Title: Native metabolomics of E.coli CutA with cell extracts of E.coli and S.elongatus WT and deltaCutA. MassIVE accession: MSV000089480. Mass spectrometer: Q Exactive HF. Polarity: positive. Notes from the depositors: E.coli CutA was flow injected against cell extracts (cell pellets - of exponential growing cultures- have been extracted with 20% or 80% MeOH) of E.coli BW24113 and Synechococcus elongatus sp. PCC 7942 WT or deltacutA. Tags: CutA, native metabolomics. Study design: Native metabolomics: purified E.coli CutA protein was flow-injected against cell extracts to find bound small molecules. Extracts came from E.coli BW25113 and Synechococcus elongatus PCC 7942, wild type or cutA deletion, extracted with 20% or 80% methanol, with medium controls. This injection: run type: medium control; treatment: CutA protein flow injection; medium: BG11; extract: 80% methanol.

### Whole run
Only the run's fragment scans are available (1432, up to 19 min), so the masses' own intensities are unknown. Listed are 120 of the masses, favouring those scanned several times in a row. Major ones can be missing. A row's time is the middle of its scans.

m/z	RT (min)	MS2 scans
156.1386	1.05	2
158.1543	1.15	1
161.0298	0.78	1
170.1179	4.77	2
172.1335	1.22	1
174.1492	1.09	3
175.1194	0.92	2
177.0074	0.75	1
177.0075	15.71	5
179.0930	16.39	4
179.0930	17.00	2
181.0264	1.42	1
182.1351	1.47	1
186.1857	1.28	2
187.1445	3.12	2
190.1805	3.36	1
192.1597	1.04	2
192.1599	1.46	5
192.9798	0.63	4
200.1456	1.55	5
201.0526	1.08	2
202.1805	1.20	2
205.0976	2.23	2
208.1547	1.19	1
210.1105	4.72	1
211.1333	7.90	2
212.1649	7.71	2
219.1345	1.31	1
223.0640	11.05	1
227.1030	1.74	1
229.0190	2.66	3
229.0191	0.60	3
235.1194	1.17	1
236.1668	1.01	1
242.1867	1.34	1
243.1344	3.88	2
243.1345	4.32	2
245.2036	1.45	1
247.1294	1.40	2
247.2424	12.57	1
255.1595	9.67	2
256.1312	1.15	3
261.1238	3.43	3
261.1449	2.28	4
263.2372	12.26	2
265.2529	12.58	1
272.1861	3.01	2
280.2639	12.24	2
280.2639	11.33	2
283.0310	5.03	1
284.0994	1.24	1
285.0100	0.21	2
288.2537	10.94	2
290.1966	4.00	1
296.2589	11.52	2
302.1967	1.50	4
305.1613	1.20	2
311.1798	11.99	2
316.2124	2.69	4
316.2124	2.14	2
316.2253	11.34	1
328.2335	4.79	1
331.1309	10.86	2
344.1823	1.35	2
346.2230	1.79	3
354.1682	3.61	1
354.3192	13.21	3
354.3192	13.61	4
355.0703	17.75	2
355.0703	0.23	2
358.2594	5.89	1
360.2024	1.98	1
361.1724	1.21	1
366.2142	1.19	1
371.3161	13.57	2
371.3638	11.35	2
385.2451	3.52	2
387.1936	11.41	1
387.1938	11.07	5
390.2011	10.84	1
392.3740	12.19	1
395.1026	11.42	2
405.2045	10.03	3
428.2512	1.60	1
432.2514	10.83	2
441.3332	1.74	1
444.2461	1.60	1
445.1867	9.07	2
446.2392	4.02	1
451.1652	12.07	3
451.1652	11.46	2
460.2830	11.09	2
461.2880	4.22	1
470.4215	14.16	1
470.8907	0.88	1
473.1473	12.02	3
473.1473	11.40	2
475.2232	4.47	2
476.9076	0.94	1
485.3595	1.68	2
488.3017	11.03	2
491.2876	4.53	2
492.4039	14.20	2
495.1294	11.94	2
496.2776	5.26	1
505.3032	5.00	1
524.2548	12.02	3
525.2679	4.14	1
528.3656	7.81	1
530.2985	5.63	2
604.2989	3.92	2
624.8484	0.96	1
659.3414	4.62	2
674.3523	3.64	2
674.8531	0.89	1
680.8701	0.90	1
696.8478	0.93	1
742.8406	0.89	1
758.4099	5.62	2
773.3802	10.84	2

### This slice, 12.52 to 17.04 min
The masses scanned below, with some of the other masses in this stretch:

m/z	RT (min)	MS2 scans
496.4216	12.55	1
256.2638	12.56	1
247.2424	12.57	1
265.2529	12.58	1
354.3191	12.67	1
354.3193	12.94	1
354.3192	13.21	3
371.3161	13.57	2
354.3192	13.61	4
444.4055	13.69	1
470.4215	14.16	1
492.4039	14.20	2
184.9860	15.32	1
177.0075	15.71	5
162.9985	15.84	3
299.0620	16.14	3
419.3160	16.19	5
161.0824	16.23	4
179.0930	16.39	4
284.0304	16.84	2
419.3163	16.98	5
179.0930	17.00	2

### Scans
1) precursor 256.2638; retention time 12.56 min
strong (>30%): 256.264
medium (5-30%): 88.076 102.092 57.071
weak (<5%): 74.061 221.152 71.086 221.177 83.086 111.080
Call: [M+H]+ of C16H33NO; probably Palmitamide, CCCCCCCCCCCCCCCC(N)=O or a near isomer. Likely class: Fatty Acyls.
Fragment ions:
m/z 57.071 C4H9+
m/z 71.086 C5H11+
m/z 74.061 C3H8NO+
m/z 83.086 C6H11+
m/z 88.076 C4H10NO+
m/z 102.092 C5H12NO+
m/z 111.080 C7H11O+
m/z 256.264 C16H34NO+ precursor

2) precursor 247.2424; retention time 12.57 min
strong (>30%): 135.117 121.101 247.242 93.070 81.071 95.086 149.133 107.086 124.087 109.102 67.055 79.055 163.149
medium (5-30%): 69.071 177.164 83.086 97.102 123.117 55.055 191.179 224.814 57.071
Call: Ion formula C18H31+; adduct and structure open.
Fragment ions:
m/z 55.055 C4H7+
m/z 57.071 C4H9+
m/z 67.055 C5H7+
m/z 69.071 C5H9+
m/z 79.055 C6H7+
m/z 81.071 C6H9+
m/z 83.086 C6H11+
m/z 93.070 C7H9+
m/z 95.086 C7H11+
m/z 97.102 C7H13+
m/z 107.086 C8H11+
m/z 109.102 C8H13+
m/z 121.101 C9H13+
m/z 123.117 C9H15+
m/z 135.117 C10H15+
m/z 149.133 C11H17+ loss of C7H14
m/z 163.149 C12H19+ loss of C6H12
m/z 177.164 C13H21+ loss of C5H10
m/z 191.179 C14H23+ loss of C4H8
m/z 247.242 C18H31+ precursor

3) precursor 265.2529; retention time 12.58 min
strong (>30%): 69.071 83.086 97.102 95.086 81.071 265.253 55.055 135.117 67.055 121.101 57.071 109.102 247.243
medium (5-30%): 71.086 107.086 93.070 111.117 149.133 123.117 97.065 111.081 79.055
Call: Likely formula C18H34O2 ([M+H-H2O]+, ion C18H33O+). Likely class: Fatty Acyls.
Fragment ions:
m/z 55.055 C4H7+
m/z 57.071 C4H9+
m/z 67.055 C5H7+
m/z 69.071 C5H9+
m/z 71.086 C5H11+
m/z 79.055 C6H7+
m/z 81.071 C6H9+
m/z 83.086 C6H11+
m/z 93.070 C7H9+
m/z 95.086 C7H11+
m/z 97.065 C6H9O+
m/z 97.102 C7H13+
m/z 107.086 C8H11+
m/z 109.102 C8H13+
m/z 111.081 C7H11O+
m/z 111.117 C8H15+
m/z 121.101 C9H13+
m/z 123.117 C9H15+
m/z 135.117 C10H15+
m/z 149.133 C11H17+
m/z 247.243 C18H31+ loss of H2O
m/z 265.253 C18H33O+ precursor

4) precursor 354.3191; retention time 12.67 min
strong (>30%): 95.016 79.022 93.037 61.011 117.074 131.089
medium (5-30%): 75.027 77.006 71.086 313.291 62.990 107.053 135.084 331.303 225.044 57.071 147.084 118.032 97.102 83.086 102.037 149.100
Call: By mass alone: 97.102 C7H13+, 83.086 C6H11+.

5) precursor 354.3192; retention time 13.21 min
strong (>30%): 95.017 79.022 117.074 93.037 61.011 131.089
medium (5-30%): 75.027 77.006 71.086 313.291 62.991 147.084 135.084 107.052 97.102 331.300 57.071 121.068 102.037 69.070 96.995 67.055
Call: By mass alone: 97.102 C7H13+, 71.086 C5H11+, 69.070 C5H9+, 67.055 C5H7+.

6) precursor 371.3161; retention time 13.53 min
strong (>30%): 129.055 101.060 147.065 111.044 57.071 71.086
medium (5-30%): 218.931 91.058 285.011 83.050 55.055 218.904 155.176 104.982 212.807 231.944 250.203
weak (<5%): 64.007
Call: [M+H]+ of C22H42O4, probably Di(2-ethylhexyl) adipate, CCCCC(CC)COC(=O)CCCCC(=O)OCC(CC)CCCC. Likely class: Fatty Acyls.
Fragment ions:
m/z 55.055 C4H7+
m/z 57.071 C4H9+ (piece *CCCC)
m/z 71.086 C5H11+
m/z 83.050 C5H7O+
m/z 101.060 C5H9O2+
m/z 111.044 C6H7O2+
m/z 129.055 C6H9O3+
m/z 147.065 C6H11O4+
Possible structures for C22H42O4 [M+H]+ (probability):
Di(2-ethylhexyl) adipate, CCCCC(CC)COC(=O)CCCCC(=O)OCC(CC)CCCC: 0.76
none of these: 0.24

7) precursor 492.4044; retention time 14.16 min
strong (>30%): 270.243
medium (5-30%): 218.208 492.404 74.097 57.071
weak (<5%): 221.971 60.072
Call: Likely formula C28H55NO4 ([M+Na]+, ion C28H55NNaO4+). Likely class: Fatty Acyls. Another ion of the same compound would help confirm this.
Fragment ions:
m/z 57.071 C4H9+
m/z 74.097 C4H12N+
m/z 270.243 C16H32NO2+
m/z 492.404 C28H55NNaO4+ precursor

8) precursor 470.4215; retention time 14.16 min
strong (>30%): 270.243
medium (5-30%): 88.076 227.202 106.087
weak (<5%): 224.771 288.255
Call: Appears at about the same time as scan 7, and the two masses fit one molecule, C28H55NO4, as [M+Na]+ there and [M+H]+ here. That would make the ion C28H56NO4+.
Fragment ions:
m/z 88.076 C4H10NO+
m/z 106.087 C4H12NO2+
m/z 227.202 C14H27O2+
m/z 270.243 C16H32NO2+
m/z 288.255 C16H34NO3+

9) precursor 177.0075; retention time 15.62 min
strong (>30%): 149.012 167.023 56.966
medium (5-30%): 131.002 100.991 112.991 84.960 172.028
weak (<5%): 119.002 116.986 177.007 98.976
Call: Probably not a sample metabolite as such: calcium adduct ion, CaC4H9O5+.

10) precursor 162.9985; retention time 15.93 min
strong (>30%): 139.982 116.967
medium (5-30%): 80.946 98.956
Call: Likely inorganic or metal-containing ion.

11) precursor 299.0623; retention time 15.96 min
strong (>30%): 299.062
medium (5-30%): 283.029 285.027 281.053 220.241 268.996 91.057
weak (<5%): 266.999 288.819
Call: Likely metal adduct ion.

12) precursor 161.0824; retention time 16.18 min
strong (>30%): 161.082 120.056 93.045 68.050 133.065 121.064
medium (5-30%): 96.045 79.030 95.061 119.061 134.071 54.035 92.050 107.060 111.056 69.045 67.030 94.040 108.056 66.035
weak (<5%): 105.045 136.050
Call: Ion formula C8H9N4+; adduct and structure open.
Fragment ions:
m/z 54.035 C3H4N+
m/z 66.035 C4H4N+ loss of C4H5N3
m/z 67.030 C3H3N2+ loss of C5H6N2
m/z 68.050 C4H6N+ loss of C4H3N3
m/z 69.045 C3H5N2+ loss of C5H4N2
m/z 79.030 C4H3N2+ loss of C4H6N2
m/z 92.050 C6H6N+ loss of C2H3N3
m/z 93.045 C5H5N2+ loss of C3H4N2
m/z 94.040 C4H4N3+ loss of C4H5N
m/z 95.061 C5H7N2+ loss of C3H2N2
m/z 105.045 C6H5N2+ loss of C2H4N2
m/z 107.060 C6H7N2+ loss of C2H2N2
m/z 108.056 C5H6N3+ loss of C3H3N
m/z 119.061 C7H7N2+ loss of CH2N2
m/z 120.056 C6H6N3+ loss of C2H3N
m/z 121.064 C6H7N3+•
m/z 161.082 C8H9N4+ precursor

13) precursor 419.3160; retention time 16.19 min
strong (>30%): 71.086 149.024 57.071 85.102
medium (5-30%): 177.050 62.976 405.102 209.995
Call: By mass alone: 149.024 C8H5O3+, 85.102 C6H13+. Possible markers: 149.024 (phthalate).

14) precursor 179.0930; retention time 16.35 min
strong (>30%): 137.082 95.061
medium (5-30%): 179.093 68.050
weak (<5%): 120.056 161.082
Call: Ion formula C8H11N4O+; adduct and structure open.
Fragment ions:
m/z 68.050 C4H6N+
m/z 95.061 C5H7N2+ loss of C3H4N2O
m/z 120.056 C6H6N3+ loss of C2H5NO
m/z 137.082 C6H9N4+ loss of C2H2O
m/z 161.082 C8H9N4+ loss of H2O
m/z 179.093 C8H11N4O+ precursor

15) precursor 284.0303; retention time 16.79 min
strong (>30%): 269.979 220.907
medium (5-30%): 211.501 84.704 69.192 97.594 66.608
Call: Likely inorganic or metal-containing ion. A better scan would help confirm this.

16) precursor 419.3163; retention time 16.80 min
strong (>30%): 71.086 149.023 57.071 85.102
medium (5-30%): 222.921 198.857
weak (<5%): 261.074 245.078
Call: By mass alone: 149.023 C8H5O3+, 85.102 C6H13+, 71.086 C5H11+. Possible markers: 149.023 (phthalate).

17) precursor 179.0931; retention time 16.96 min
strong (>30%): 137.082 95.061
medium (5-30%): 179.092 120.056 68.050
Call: Ion formula C8H11N4O+; adduct and structure open.
Fragment ions:
m/z 68.050 C4H6N+
m/z 95.061 C5H7N2+ loss of C3H4N2O
m/z 120.056 C6H6N3+ loss of C2H5NO
m/z 137.082 C6H9N4+ loss of C2H2O
m/z 179.092 C8H11N4O+ precursor

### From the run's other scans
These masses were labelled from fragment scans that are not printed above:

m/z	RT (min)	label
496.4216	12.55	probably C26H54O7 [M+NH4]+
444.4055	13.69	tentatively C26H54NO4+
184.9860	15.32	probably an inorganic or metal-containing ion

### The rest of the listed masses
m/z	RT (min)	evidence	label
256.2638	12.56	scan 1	likely Palmitamide or an isomer, C16H33NO [M+H]+, usually a lab contaminant
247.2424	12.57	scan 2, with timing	probably [M+H-2H2O]+ of the molecule that gives 265.2529 (C18H34O2)
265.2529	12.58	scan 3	probably C18H34O2 [M+H-H2O]+
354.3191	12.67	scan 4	not assigned
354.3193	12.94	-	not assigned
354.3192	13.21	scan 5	not assigned
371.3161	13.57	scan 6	likely Di(2-ethylhexyl) adipate, C22H42O4 [M+H]+, usually a lab contaminant
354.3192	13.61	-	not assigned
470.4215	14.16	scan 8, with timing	probably [M+H]+ of the molecule that gives 492.4039 (C28H55NO4)
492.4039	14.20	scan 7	probably C28H55NO4 [M+Na]+
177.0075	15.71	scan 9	probably a calcium adduct ion
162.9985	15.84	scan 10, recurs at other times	probably an inorganic or metal-containing ion (perhaps background, or a peak's tail)
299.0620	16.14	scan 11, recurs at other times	probably a metal adduct ion (perhaps background, or a peak's tail)
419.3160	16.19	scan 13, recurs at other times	not assigned (perhaps background, or a peak's tail)
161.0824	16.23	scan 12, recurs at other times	C8H9N4+ (perhaps background, or a peak's tail)
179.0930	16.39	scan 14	C8H11N4O+
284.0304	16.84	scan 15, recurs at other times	probably an inorganic or metal-containing ion (perhaps background, or a peak's tail)
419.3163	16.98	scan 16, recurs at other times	not assigned (perhaps background, or a peak's tail)
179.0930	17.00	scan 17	C8H11N4O+

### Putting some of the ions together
- At 12.58 min, 2 masses probably come from one molecule, C18H34O2: 265.2529 [M+H-H2O]+ and 247.2424 [M+H-2H2O]+.
- At 14.20 min, 2 masses probably come from one molecule, C28H55NO4: 492.4039 [M+Na]+ and 470.4215 [M+H]+.